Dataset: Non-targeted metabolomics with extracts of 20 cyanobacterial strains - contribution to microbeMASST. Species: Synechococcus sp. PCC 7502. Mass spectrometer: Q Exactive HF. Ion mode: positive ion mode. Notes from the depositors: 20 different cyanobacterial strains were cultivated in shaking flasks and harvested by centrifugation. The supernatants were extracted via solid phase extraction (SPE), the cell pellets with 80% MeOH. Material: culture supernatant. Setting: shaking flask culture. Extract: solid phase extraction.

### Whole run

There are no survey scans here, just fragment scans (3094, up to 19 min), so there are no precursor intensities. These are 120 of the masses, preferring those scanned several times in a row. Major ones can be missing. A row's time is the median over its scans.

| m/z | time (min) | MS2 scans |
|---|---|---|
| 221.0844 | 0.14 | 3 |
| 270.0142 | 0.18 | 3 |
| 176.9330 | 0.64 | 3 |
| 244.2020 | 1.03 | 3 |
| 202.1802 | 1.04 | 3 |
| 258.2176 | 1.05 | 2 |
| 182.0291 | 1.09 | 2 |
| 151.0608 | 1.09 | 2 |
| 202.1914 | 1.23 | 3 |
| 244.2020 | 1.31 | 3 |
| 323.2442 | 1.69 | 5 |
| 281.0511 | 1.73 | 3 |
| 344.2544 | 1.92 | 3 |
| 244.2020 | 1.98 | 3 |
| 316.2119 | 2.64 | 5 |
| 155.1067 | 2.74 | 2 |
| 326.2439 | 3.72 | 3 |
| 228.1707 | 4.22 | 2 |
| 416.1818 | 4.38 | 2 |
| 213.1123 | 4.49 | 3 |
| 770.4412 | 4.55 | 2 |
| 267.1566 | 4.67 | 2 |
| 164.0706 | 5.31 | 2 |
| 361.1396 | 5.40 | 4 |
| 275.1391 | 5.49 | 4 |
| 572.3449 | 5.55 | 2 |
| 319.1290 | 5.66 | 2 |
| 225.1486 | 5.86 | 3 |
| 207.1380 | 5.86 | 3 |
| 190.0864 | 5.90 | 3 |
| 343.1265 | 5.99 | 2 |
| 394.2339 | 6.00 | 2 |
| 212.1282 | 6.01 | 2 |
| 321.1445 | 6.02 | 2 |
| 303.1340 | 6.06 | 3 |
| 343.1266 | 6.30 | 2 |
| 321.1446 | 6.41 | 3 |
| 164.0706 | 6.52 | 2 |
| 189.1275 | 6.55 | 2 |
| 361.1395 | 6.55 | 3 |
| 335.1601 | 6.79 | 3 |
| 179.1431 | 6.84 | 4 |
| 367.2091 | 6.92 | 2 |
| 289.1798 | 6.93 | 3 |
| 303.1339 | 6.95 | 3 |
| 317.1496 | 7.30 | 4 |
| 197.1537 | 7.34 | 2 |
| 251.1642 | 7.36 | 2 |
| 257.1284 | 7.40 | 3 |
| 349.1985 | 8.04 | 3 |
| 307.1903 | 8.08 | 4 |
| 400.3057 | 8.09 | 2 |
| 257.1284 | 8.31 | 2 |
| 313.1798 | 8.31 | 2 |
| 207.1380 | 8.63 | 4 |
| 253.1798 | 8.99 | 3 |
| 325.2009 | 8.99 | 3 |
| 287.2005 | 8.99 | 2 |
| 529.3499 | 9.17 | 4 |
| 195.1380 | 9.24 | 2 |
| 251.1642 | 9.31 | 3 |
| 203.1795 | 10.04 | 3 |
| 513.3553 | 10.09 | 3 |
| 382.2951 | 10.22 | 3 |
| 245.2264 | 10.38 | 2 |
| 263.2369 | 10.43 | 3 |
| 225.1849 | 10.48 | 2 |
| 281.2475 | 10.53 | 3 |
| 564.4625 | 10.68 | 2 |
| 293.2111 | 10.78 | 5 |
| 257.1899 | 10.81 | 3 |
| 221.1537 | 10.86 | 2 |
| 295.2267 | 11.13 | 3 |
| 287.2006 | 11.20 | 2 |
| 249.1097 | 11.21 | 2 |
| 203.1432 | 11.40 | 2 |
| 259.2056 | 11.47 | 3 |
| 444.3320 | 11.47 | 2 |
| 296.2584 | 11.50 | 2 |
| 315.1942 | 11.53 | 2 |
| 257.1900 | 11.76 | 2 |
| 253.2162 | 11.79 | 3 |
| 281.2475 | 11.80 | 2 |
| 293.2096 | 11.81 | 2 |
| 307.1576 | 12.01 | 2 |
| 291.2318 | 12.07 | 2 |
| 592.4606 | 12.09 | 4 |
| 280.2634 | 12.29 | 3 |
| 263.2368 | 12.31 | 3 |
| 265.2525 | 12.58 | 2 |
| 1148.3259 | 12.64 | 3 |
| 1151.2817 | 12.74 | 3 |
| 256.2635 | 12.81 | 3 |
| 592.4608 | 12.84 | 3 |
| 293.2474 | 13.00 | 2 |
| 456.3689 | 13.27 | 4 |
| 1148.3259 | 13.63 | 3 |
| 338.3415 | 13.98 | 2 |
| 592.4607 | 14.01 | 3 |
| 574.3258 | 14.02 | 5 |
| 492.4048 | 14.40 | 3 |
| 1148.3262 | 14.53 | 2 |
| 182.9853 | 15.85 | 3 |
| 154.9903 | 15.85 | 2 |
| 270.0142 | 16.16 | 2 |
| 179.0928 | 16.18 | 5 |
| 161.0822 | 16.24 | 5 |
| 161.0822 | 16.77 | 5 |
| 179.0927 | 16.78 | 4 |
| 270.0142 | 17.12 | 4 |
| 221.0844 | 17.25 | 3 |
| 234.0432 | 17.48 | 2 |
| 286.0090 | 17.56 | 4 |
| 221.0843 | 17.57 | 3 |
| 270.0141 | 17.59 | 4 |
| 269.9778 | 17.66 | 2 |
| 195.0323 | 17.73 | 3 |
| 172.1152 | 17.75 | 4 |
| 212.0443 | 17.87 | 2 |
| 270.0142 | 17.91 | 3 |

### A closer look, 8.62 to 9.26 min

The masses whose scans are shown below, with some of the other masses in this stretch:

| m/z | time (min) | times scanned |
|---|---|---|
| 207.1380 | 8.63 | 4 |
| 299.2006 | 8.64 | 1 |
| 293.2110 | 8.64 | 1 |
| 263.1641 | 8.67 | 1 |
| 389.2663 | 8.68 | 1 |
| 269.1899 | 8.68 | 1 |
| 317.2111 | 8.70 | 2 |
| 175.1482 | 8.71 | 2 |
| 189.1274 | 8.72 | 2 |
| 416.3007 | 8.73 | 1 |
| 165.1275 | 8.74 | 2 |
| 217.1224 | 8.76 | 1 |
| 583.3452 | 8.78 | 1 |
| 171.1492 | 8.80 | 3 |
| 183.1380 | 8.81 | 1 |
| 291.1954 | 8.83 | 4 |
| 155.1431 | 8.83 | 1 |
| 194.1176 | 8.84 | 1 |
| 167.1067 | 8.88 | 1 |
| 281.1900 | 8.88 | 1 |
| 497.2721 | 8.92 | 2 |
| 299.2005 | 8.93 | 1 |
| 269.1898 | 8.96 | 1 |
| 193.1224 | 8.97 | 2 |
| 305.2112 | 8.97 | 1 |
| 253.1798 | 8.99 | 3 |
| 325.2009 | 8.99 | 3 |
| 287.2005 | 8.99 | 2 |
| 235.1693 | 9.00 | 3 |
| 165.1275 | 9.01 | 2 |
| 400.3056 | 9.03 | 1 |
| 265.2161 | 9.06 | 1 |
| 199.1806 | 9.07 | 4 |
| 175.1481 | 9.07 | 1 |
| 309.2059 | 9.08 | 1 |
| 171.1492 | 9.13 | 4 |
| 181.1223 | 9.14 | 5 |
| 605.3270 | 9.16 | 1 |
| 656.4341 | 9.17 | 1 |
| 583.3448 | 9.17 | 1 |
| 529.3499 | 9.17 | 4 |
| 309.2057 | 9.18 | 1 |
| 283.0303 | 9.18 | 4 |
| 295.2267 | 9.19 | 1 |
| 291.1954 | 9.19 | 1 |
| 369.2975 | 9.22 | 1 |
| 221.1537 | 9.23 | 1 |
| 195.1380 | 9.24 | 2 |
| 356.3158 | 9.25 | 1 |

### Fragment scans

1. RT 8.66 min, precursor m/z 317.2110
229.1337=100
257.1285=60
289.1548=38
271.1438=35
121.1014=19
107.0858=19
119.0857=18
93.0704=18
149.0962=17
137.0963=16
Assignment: The ion is C20H29O3+. A better scan would help confirm this. Some main peaks are unassigned, so the spectrum may be mixed.

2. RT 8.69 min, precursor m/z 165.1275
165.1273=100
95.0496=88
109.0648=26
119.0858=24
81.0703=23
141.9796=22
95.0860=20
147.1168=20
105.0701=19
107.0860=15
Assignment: The ion is C11H17O+.
Peak formulas, by exact mass: 165.1273: C11H17O+ precursor; 147.1168: C11H15+ (H2O lost); 119.0858: C9H11+ (C2H6O lost); 109.0648: C7H9O+ (C4H8 lost); 107.0860: C8H11+ (C3H6O lost); 105.0701: C8H9+ (C3H8O lost); 95.0860: C7H11+ (C4H6O lost); 95.0496: C6H7O+ (C5H10 lost); 81.0703: C6H9+ (C5H8O lost)

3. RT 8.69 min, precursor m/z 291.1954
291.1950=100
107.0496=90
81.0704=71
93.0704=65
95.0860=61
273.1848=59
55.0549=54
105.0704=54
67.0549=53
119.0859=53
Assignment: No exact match. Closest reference: Prostaglandin A1, CCCCCC(O)C=CC1C=CC(=O)C1CCCCCCC(=O)O ([M+H-H2O]+ 319.2268), shifted by -28.0313 (-C2H4). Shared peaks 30, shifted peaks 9. That gives C18H27O3+. The link is tentative.
Peak formulas, by exact mass: 291.1950: C18H27O3+ precursor; 273.1848: C18H25O2+ (H2O lost); 119.0859: C9H11+; 107.0496: C7H7O+; 105.0704: C8H9+; 95.0860: C7H11+; 93.0704: C7H9+; 81.0704: C6H9+; 67.0549: C5H7+; 55.0549: C4H7+

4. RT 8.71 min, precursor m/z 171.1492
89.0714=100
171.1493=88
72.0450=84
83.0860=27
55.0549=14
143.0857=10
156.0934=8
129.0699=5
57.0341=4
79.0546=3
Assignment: Likely formula C9H18N2O ([M+H]+, ion C9H19N2O+).
Peak formulas, by exact mass: 171.1493: C9H19N2O+ precursor; 89.0714: C3H9N2O+ (C6H10 lost); 83.0860: C6H11+ (C3H8N2O lost); 72.0450: C3H6NO+ (C6H13N lost); 55.0549: C4H7+
Ranked candidates for C9H18N2O [M+H]+: 3-Cyclohexyl-1,1-dimethylurea, CN(C)C(=O)NC1CCCCC1: 49%; none of these: 51%

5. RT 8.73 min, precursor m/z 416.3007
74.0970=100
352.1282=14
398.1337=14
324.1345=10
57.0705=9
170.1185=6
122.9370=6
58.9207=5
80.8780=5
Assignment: Ion formula probably C22H42NO6+.
Peak formulas, by exact mass: 170.1185: C9H16NO2+; 74.0970: C4H12N+; 57.0705: C4H9+

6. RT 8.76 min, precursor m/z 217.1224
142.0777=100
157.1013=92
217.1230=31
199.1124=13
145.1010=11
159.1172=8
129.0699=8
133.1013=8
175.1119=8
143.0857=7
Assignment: Ion formula probably C14H17O2+. The call may need more than this one scan.
Peak formulas, by exact mass: 217.1230: C14H17O2+ precursor; 199.1124: C14H15O+ (H2O lost); 175.1119: C12H15O+ (C2H2O lost); 159.1172: C12H15+ (C2H2O2 lost); 157.1013: C12H13+ (C2H4O2 lost); 145.1010: C11H13+ (C3H4O2 lost); 143.0857: C11H11+ (C3H6O2 lost); 142.0777: C11H10+•; 133.1013: C10H13+ (C4H4O2 lost); 129.0699: C10H9+ (C4H8O2 lost)

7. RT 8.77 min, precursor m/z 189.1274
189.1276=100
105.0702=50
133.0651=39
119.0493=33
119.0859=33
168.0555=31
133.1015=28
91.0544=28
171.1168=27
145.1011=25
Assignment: The ion is C13H17O+.
Peak formulas, by exact mass: 189.1276: C13H17O+ precursor; 171.1168: C13H15+ (H2O lost); 145.1011: C11H13+ (C2H4O lost); 133.1015: C10H13+ (C3H4O lost); 133.0651: C9H9O+ (C4H8 lost); 119.0859: C9H11+ (C4H6O lost); 119.0493: C8H7O+ (C5H10 lost); 105.0702: C8H9+ (C5H8O lost); 91.0544: C7H7+ (C6H10O lost)

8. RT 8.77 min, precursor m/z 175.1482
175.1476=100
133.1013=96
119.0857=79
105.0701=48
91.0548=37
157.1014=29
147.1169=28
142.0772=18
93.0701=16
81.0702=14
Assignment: The ion is C13H19+.
Peak formulas, by exact mass: 175.1476: C13H19+ precursor; 147.1169: C11H15+ (C2H4 lost); 133.1013: C10H13+ (C3H6 lost); 119.0857: C9H11+ (C4H8 lost); 105.0701: C8H9+ (C5H10 lost); 93.0701: C7H9+ (C6H10 lost); 91.0548: C7H7+ (C6H12 lost); 81.0702: C6H9+ (C7H10 lost)

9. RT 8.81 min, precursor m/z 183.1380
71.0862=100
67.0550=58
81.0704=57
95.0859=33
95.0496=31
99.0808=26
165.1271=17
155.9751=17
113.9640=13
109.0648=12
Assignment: Likely formula C11H18O2 ([M+H]+, ion C11H19O2+).
Peak formulas, by exact mass: 165.1271: C11H17O+ (H2O lost); 109.0648: C7H9O+ (C4H10O lost); 99.0808: C6H11O+ (C5H8O lost); 95.0859: C7H11+ (C4H8O2 lost); 95.0496: C6H7O+ (C5H12O lost); 81.0704: C6H9+; 71.0862: C5H11+; 67.0550: C5H7+

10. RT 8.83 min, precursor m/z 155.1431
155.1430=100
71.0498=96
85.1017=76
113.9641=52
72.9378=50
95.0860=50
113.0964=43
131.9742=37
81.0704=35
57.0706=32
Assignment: Likely formula C10H18O ([M+H]+, ion C10H19O+).
Peak formulas, by exact mass: 155.1430: C10H19O+ precursor; 113.0964: C7H13O+ (C3H6 lost); 95.0860: C7H11+ (C3H8O lost); 85.1017: C6H13+ (C4H6O lost); 81.0704: C6H9+ (C4H10O lost); 71.0498: C4H7O+ (C6H12 lost); 57.0706: C4H9+ (C6H10O lost)

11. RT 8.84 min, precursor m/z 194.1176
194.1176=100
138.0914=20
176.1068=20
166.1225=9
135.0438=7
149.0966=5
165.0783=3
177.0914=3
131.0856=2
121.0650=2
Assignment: Likely formula C11H15NO2 ([M+H]+, ion C11H16NO2+).
Peak formulas, by exact mass: 194.1176: C11H16NO2+ precursor; 177.0914: C11H13O2+ (NH3 lost); 176.1068: C11H14NO+ (H2O lost); 166.1225: C10H16NO+ (CO lost); 165.0783: C9H11NO2+•; 149.0966: C10H13O+ (CH3NO lost); 138.0914: C8H12NO+ (C3H4O lost); 135.0438: C8H7O2+ (C3H9N lost); 131.0856: C10H11+ (CH5NO2 lost); 121.0650: C8H9O+ (C3H7NO lost)

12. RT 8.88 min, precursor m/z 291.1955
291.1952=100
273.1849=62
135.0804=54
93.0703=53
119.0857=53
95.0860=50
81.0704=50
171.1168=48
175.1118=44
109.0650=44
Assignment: The ion is C18H27O3+.
Peak formulas, by exact mass: 291.1952: C18H27O3+ precursor; 273.1849: C18H25O2+ (H2O lost); 175.1118: C12H15O+; 171.1168: C13H15+; 135.0804: C9H11O+; 119.0857: C9H11+; 109.0650: C7H9O+; 95.0860: C7H11+; 93.0703: C7H9+; 81.0704: C6H9+

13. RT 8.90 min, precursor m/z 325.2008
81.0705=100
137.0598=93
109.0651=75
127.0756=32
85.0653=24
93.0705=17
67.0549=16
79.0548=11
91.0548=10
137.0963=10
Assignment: Likely formula C18H28O5 ([M+H]+, ion C18H29O5+).
Peak formulas, by exact mass: 137.0963: C9H13O+; 137.0598: C8H9O2+; 127.0756: C7H11O2+; 109.0651: C7H9O+; 93.0705: C7H9+; 91.0548: C7H7+; 85.0653: C5H9O+; 81.0705: C6H9+; 79.0548: C6H7+; 67.0549: C5H7+

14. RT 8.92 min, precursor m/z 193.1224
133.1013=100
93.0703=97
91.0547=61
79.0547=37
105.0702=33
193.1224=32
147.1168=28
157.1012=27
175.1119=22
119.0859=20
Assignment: The ion is C12H17O2+.
Peak formulas, by exact mass: 193.1224: C12H17O2+ precursor; 175.1119: C12H15O+ (H2O lost); 157.1012: C12H13+ (2 H2O lost); 147.1168: C11H15+ (CH2O2 lost); 133.1013: C10H13+ (C2H4O2 lost); 119.0859: C9H11+ (C3H6O2 lost); 105.0702: C8H9+ (C4H8O2 lost); 93.0703: C7H9+; 91.0547: C7H7+; 79.0547: C6H7+

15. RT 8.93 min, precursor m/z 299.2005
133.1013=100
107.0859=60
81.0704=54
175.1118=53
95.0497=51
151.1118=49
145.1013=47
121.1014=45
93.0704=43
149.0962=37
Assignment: Likely formula C20H26O2 ([M+H]+, ion C20H27O2+). Likely class: Prenol lipids.
Peak formulas, by exact mass: 175.1118: C12H15O+; 151.1118: C10H15O+; 149.0962: C10H13O+; 145.1013: C11H13+; 133.1013: C10H13+; 121.1014: C9H13+; 107.0859: C8H11+; 95.0497: C6H7O+; 93.0704: C7H9+; 81.0704: C6H9+
Ranked candidates for C20H26O2 [M+H]+: CC(C=CC=C(C)C=CC1=C(C)C(=O)CC(C)(C)C1)=CC=O: 17%; CC(C=CC=C(C)C=CC1=C(C)CC(=O)CC1(C)C)=CC=O (in silico): 5%; CC(C=CC=C(C)C=CC12OC1(C)C=CCC2(C)C)=CC=O: 4%; CC(C=CC=C(C)C=CC1=C(C)CCC(=O)C1(C)C)=CC=O: 4%; 4-oxoretinal, CC(C=CC=C(C)C=CC1=C(C)C(=O)CCC1(C)C)=CC=O: 3%; none of these: 67%

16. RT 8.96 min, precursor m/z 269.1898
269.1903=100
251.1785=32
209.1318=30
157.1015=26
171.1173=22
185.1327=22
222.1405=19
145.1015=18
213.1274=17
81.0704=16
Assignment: Ion formula probably C19H25O+.
Peak formulas, by exact mass: 269.1903: C19H25O+ precursor; 222.1405: C17H18+•; 213.1274: C15H17O+ (C4H8 lost); 185.1327: C14H17+ (C5H8O lost); 171.1173: C13H15+ (C6H10O lost); 157.1015: C12H13+; 145.1015: C11H13+; 81.0704: C6H9+

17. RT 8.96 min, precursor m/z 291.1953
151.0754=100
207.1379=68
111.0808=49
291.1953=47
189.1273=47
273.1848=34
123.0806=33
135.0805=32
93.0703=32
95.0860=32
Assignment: The ion is C18H27O3+.
Peak formulas, by exact mass: 291.1953: C18H27O3+ precursor; 273.1848: C18H25O2+ (H2O lost); 207.1379: C13H19O2+ (C5H8O lost); 189.1273: C13H17O+; 151.0754: C9H11O2+; 135.0805: C9H11O+; 123.0806: C8H11O+; 111.0808: C7H11O+; 95.0860: C7H11+; 93.0703: C7H9+

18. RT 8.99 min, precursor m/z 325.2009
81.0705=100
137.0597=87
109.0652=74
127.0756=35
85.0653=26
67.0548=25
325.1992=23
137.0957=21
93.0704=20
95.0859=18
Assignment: The ion is C18H29O5+.
Peak formulas, by exact mass: 325.1992: C18H29O5+ precursor; 137.0957: C9H13O+; 137.0597: C8H9O2+; 127.0756: C7H11O2+; 109.0652: C7H9O+; 95.0859: C7H11+; 93.0704: C7H9+; 85.0653: C5H9O+; 81.0705: C6H9+; 67.0548: C5H7+

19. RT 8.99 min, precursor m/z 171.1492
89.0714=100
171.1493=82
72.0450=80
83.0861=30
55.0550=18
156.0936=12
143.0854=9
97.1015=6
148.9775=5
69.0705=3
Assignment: Likely formula C9H18N2O ([M+H]+, ion C9H19N2O+).
Peak formulas, by exact mass: 171.1493: C9H19N2O+ precursor; 97.1015: C7H13+ (C2H6N2O lost); 89.0714: C3H9N2O+ (C6H10 lost); 83.0861: C6H11+ (C3H8N2O lost); 72.0450: C3H6NO+ (C6H13N lost); 55.0550: C4H7+
Ranked candidates for C9H18N2O [M+H]+: 3-Cyclohexyl-1,1-dimethylurea, CN(C)C(=O)NC1CCCCC1: 49%; none of these: 51%

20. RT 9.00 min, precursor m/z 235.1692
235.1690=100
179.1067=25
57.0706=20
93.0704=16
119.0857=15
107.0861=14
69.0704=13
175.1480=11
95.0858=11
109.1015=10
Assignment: Likely formula C15H22O2 ([M+H]+, ion C15H23O2+).
Peak formulas, by exact mass: 235.1690: C15H23O2+ precursor; 179.1067: C11H15O2+ (C4H8 lost); 175.1480: C13H19+ (C2H4O2 lost); 119.0857: C9H11+; 109.1015: C8H13+; 107.0861: C8H11+; 95.0858: C7H11+; 93.0704: C7H9+; 69.0704: C5H9+; 57.0706: C4H9+
Ranked candidates for C15H22O2 [M+H]+: 3,5-Ditert-butyl-4-hydroxybenzaldehyde, CC(C)(C)c1cc(C=O)cc(C(C)(C)C)c1O: 7%; 3,7,11-trimethyldodeca-2,4,6,10-tetraenoic acid, CC(C)=CCCC(C)=CC=CC(C)=CC(=O)O: 3%; none of these: 90%

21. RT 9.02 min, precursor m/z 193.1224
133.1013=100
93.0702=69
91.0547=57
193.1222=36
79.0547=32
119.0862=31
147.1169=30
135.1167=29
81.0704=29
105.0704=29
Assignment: The ion is C12H17O2+.
Peak formulas, by exact mass: 193.1222: C12H17O2+ precursor; 147.1169: C11H15+ (CH2O2 lost); 135.1167: C10H15+ (C2H2O2 lost); 133.1013: C10H13+ (C2H4O2 lost); 119.0862: C9H11+ (C3H6O2 lost); 105.0704: C8H9+ (C4H8O2 lost); 93.0702: C7H9+; 91.0547: C7H7+; 81.0704: C6H9+; 79.0547: C6H7+

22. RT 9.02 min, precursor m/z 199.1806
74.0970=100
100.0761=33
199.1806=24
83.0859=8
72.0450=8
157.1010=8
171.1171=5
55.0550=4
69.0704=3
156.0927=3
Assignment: Likely formula C11H22N2O ([M+H]+, ion C11H23N2O+). Likely class: Organic carbonic acids and derivatives.
Peak formulas, by exact mass: 199.1806: C11H23N2O+ precursor; 100.0761: C5H10NO+ (C6H13N lost); 83.0859: C6H11+; 74.0970: C4H12N+; 72.0450: C3H6NO+; 55.0550: C4H7+
Ranked candidates for C11H22N2O [M+H]+: 3-cyclohexyl-1,1-diethylurea, CCN(CC)C(=O)NC1CCCCC1: 20%; none of these: 80%

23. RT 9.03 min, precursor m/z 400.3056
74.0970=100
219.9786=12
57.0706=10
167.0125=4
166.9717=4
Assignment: The ion is C22H42NO5+.
Peak formulas, by exact mass: 74.0970: C4H12N+; 57.0706: C4H9+

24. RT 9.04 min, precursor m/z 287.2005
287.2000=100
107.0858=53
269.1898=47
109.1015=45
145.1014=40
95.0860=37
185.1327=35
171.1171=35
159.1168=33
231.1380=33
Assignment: The ion is C19H27O2+.
Peak formulas, by exact mass: 287.2000: C19H27O2+ precursor; 231.1380: C15H19O2+ (C4H8 lost); 185.1327: C14H17+; 171.1171: C13H15+; 159.1168: C12H15+; 145.1014: C11H13+; 109.1015: C8H13+; 107.0858: C8H11+; 95.0860: C7H11+

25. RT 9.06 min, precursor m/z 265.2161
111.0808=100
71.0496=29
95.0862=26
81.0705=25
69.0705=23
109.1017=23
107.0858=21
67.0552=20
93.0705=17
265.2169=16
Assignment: The ion is C17H29O2+.
Peak formulas, by exact mass: 265.2169: C17H29O2+ precursor; 111.0808: C7H11O+; 109.1017: C8H13+; 107.0858: C8H11+; 95.0862: C7H11+; 93.0705: C7H9+; 81.0705: C6H9+; 71.0496: C4H7O+; 69.0705: C5H9+; 67.0552: C5H7+

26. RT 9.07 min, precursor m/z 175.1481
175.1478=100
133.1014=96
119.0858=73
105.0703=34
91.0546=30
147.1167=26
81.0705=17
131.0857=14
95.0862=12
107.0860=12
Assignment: The ion is C13H19+.
Peak formulas, by exact mass: 175.1478: C13H19+ precursor; 147.1167: C11H15+ (C2H4 lost); 133.1014: C10H13+ (C3H6 lost); 131.0857: C10H11+ (C3H8 lost); 119.0858: C9H11+ (C4H8 lost); 107.0860: C8H11+ (C5H8 lost); 105.0703: C8H9+ (C5H10 lost); 95.0862: C7H11+ (C6H8 lost); 91.0546: C7H7+ (C6H12 lost); 81.0705: C6H9+ (C7H10 lost)

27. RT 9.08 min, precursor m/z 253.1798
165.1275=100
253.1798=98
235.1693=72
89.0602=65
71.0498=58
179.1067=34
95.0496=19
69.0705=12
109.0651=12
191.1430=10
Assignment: Likely formula C15H24O3 ([M+H]+, ion C15H25O3+).
Peak formulas, by exact mass: 253.1798: C15H25O3+ precursor; 235.1693: C15H23O2+ (H2O lost); 191.1430: C13H19O+ (C2H6O2 lost); 179.1067: C11H15O2+ (C4H10O lost); 165.1275: C11H17O+ (C4H8O2 lost); 109.0651: C7H9O+; 95.0496: C6H7O+; 71.0498: C4H7O+; 69.0705: C5H9+

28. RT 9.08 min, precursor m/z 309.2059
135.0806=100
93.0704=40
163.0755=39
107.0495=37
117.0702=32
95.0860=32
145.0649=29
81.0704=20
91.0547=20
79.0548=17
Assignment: The ion is C18H29O4+.
Peak formulas, by exact mass: 163.0755: C10H11O2+; 145.0649: C10H9O+; 135.0806: C9H11O+; 117.0702: C9H9+; 107.0495: C7H7O+; 95.0860: C7H11+; 93.0704: C7H9+; 91.0547: C7H7+; 81.0704: C6H9+; 79.0548: C6H7+

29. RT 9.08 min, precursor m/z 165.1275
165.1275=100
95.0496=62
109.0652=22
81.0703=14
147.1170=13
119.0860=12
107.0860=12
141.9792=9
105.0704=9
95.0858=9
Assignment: The ion is C11H17O+.
Peak formulas, by exact mass: 165.1275: C11H17O+ precursor; 147.1170: C11H15+ (H2O lost); 119.0860: C9H11+ (C2H6O lost); 109.0652: C7H9O+ (C4H8 lost); 107.0860: C8H11+ (C3H6O lost); 105.0704: C8H9+ (C3H8O lost); 95.0858: C7H11+ (C4H6O lost); 95.0496: C6H7O+ (C5H10 lost); 81.0703: C6H9+ (C5H8O lost)

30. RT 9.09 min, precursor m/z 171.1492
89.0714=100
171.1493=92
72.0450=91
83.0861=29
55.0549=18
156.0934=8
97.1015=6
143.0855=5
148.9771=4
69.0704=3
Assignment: Likely formula C9H18N2O ([M+H]+, ion C9H19N2O+).
Peak formulas, by exact mass: 171.1493: C9H19N2O+ precursor; 97.1015: C7H13+ (C2H6N2O lost); 89.0714: C3H9N2O+ (C6H10 lost); 83.0861: C6H11+ (C3H8N2O lost); 72.0450: C3H6NO+ (C6H13N lost); 55.0549: C4H7+
Ranked candidates for C9H18N2O [M+H]+: 3-Cyclohexyl-1,1-dimethylurea, CN(C)C(=O)NC1CCCCC1: 49%; none of these: 51%

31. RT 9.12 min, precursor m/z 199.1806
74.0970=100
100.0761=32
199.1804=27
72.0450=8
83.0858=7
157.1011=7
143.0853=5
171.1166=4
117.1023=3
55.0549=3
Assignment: Likely formula C11H22N2O ([M+H]+, ion C11H23N2O+). Likely class: Organic carbonic acids and derivatives.
Peak formulas, by exact mass: 199.1804: C11H23N2O+ precursor; 100.0761: C5H10NO+ (C6H13N lost); 83.0858: C6H11+; 74.0970: C4H12N+; 72.0450: C3H6NO+
Ranked candidates for C11H22N2O [M+H]+: 3-cyclohexyl-1,1-diethylurea, CCN(CC)C(=O)NC1CCCCC1: 20%; none of these: 80%

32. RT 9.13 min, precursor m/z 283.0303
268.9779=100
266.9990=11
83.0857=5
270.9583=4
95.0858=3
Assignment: Reads as inorganic or metal-containing ion.

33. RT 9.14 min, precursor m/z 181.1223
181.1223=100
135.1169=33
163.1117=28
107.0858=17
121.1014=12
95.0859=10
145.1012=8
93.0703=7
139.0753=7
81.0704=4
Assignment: Neutral formula C11H16O2 ([M+H]+); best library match Dihydroactinidiolide, SMILES CC1(C)CCCC2(C)OC(=O)C=C12. (Benzofurans).
Peak formulas, by exact mass: 181.1223: C11H17O2+ precursor; 163.1117: C11H15O+ (H2O lost); 145.1012: C11H13+ (2 H2O lost); 139.0753: C8H11O2+ (C3H6 lost); 135.1169: C10H15+ (CH2O2 lost); 121.1014: C9H13+ (C2H4O2 lost); 107.0858: C8H11+ (C3H6O2 lost); 95.0859: C7H11+ (C4H6O2 lost); 93.0703: C7H9+ (C4H8O2 lost); 81.0704: C6H9+

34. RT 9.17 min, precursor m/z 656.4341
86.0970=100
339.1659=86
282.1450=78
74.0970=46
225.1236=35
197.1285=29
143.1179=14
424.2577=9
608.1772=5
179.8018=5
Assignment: Fragments with one fitting formula: 143.1179 C7H15N2O+, 86.0970 C5H12N+, 74.0970 C4H12N+. No confident formula. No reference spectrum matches.

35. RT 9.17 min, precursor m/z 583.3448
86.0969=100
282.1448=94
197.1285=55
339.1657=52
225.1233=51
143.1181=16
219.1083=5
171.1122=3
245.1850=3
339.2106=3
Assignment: Fragments with one fitting formula: 143.1181 C7H15N2O+, 86.0969 C5H12N+. No confident formula. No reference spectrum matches.

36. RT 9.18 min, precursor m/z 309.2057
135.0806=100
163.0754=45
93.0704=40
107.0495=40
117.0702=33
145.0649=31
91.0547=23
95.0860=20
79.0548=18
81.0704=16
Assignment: The ion is C18H29O4+.
Peak formulas, by exact mass: 163.0754: C10H11O2+; 145.0649: C10H9O+; 135.0806: C9H11O+; 117.0702: C9H9+; 107.0495: C7H7O+; 95.0860: C7H11+; 93.0704: C7H9+; 91.0547: C7H7+; 81.0704: C6H9+; 79.0548: C6H7+

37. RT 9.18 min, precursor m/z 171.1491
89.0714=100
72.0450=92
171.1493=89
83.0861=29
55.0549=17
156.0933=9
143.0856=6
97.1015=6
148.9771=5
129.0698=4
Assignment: Likely formula C9H18N2O ([M+H]+, ion C9H19N2O+).
Peak formulas, by exact mass: 171.1493: C9H19N2O+ precursor; 97.1015: C7H13+ (C2H6N2O lost); 89.0714: C3H9N2O+ (C6H10 lost); 83.0861: C6H11+ (C3H8N2O lost); 72.0450: C3H6NO+ (C6H13N lost); 55.0549: C4H7+
Ranked candidates for C9H18N2O [M+H]+: 3-Cyclohexyl-1,1-dimethylurea, CN(C)C(=O)NC1CCCCC1: 49%; none of these: 51%

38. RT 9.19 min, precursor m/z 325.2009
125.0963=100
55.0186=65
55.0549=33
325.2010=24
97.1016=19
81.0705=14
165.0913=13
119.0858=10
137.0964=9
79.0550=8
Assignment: Ion formula probably C18H29O5+.
Peak formulas, by exact mass: 325.2010: C18H29O5+ precursor; 165.0913: C10H13O2+; 137.0964: C9H13O+; 125.0963: C8H13O+; 119.0858: C9H11+; 97.1016: C7H13+; 81.0705: C6H9+; 79.0550: C6H7+; 55.0549: C4H7+; 55.0186: C3H3O+

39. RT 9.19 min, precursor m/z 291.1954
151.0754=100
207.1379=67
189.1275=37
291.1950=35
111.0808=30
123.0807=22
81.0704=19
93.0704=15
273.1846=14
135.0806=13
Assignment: The ion is C18H27O3+.
Peak formulas, by exact mass: 291.1950: C18H27O3+ precursor; 207.1379: C13H19O2+ (C5H8O lost); 189.1275: C13H17O+; 151.0754: C9H11O2+; 135.0806: C9H11O+; 123.0807: C8H11O+; 111.0808: C7H11O+; 93.0704: C7H9+; 81.0704: C6H9+

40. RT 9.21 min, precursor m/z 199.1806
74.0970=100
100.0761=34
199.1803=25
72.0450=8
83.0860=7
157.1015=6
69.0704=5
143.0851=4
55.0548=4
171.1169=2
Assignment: Likely formula C11H22N2O ([M+H]+, ion C11H23N2O+). Likely class: Organic carbonic acids and derivatives.
Peak formulas, by exact mass: 199.1803: C11H23N2O+ precursor; 100.0761: C5H10NO+ (C6H13N lost); 83.0860: C6H11+; 74.0970: C4H12N+; 72.0450: C3H6NO+; 69.0704: C5H9+
Ranked candidates for C11H22N2O [M+H]+: 3-cyclohexyl-1,1-diethylurea, CCN(CC)C(=O)NC1CCCCC1: 20%; none of these: 80%

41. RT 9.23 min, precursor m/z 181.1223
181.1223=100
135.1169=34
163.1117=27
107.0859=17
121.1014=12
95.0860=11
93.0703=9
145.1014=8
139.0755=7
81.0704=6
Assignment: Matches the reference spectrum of Dihydroactinidiolide. Formula C11H16O2, ion [M+H]+, structure CC1(C)CCCC2(C)OC(=O)C=C12. (Organoheterocyclic compounds > Benzofurans).
Peak formulas, by exact mass: 181.1223: C11H17O2+ precursor; 163.1117: C11H15O+ (H2O lost); 145.1014: C11H13+ (2 H2O lost); 139.0755: C8H11O2+ (C3H6 lost); 135.1169: C10H15+ (CH2O2 lost); 121.1014: C9H13+ (C2H4O2 lost); 107.0859: C8H11+ (C3H6O2 lost); 95.0860: C7H11+ (C4H6O2 lost); 93.0703: C7H9+ (C4H8O2 lost); 81.0704: C6H9+

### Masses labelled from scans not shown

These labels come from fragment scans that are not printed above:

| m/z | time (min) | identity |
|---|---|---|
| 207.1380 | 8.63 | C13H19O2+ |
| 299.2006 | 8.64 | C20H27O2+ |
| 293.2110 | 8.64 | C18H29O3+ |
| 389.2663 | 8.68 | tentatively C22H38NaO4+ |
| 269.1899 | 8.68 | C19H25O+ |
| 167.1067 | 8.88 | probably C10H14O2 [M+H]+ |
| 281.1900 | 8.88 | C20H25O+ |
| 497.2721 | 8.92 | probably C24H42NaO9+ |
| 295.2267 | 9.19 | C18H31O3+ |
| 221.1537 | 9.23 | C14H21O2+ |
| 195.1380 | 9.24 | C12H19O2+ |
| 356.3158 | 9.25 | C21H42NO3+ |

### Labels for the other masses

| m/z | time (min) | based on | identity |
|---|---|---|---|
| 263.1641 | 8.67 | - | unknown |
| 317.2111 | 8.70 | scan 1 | probably C20H29O3+ (the spectrum may be mixed) |
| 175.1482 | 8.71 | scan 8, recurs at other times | C13H19+ (perhaps background, or a peak's tail) |
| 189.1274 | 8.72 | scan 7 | C13H17O+ |
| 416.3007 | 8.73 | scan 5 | tentatively C22H42NO6+ |
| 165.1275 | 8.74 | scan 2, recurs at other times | C11H17O+ (perhaps background, or a peak's tail) |
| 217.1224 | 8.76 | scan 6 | tentatively C14H17O2+ |
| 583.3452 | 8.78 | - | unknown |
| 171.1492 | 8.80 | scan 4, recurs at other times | probably C9H18N2O [M+H]+ (perhaps background, or a peak's tail) |
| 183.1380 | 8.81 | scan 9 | probably C11H18O2 [M+H]+ |
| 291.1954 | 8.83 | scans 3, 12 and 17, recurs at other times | C18H27O3+ (perhaps background, or a peak's tail) |
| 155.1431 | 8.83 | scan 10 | probably C10H18O [M+H]+ |
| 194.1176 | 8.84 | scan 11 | probably C11H15NO2 [M+H]+ |
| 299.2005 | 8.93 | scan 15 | probably C20H26O2 [M+H]+ |
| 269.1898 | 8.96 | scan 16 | tentatively C19H25O+ |
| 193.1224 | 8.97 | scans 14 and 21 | C12H17O2+ |
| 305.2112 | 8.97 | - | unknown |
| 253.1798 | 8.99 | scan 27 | probably C15H24O3 [M+H]+ |
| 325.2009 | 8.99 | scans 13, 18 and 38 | probably C18H28O5 [M+H]+ |
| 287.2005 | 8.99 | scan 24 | C19H27O2+ |
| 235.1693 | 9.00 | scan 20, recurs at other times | probably C15H22O2 [M+H]+ (perhaps background, or a peak's tail) |
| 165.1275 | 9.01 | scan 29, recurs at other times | C11H17O+ (perhaps background, or a peak's tail) |
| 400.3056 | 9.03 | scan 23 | C22H42NO5+ |
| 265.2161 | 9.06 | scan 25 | C17H29O2+ |
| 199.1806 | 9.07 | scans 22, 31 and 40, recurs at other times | probably C11H22N2O [M+H]+ (perhaps background, or a peak's tail) |
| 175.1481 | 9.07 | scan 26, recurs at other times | C13H19+ (perhaps background, or a peak's tail) |
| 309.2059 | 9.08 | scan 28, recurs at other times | C18H29O4+ (perhaps background, or a peak's tail) |
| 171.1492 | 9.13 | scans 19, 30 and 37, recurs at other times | probably C9H18N2O [M+H]+ (perhaps background, or a peak's tail) |
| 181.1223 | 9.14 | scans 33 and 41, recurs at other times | putatively Dihydroactinidiolide, C11H16O2 [M+H]+ (perhaps background, or a peak's tail) |
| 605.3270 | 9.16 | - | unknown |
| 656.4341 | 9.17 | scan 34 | unknown |
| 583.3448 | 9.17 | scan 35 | unknown |
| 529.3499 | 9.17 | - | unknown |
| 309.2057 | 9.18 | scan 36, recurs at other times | C18H29O4+ (perhaps background, or a peak's tail) |
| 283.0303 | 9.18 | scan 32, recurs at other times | probably an inorganic or metal-containing ion (perhaps background, or a peak's tail) |
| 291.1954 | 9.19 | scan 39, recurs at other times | C18H27O3+ (perhaps background, or a peak's tail) |
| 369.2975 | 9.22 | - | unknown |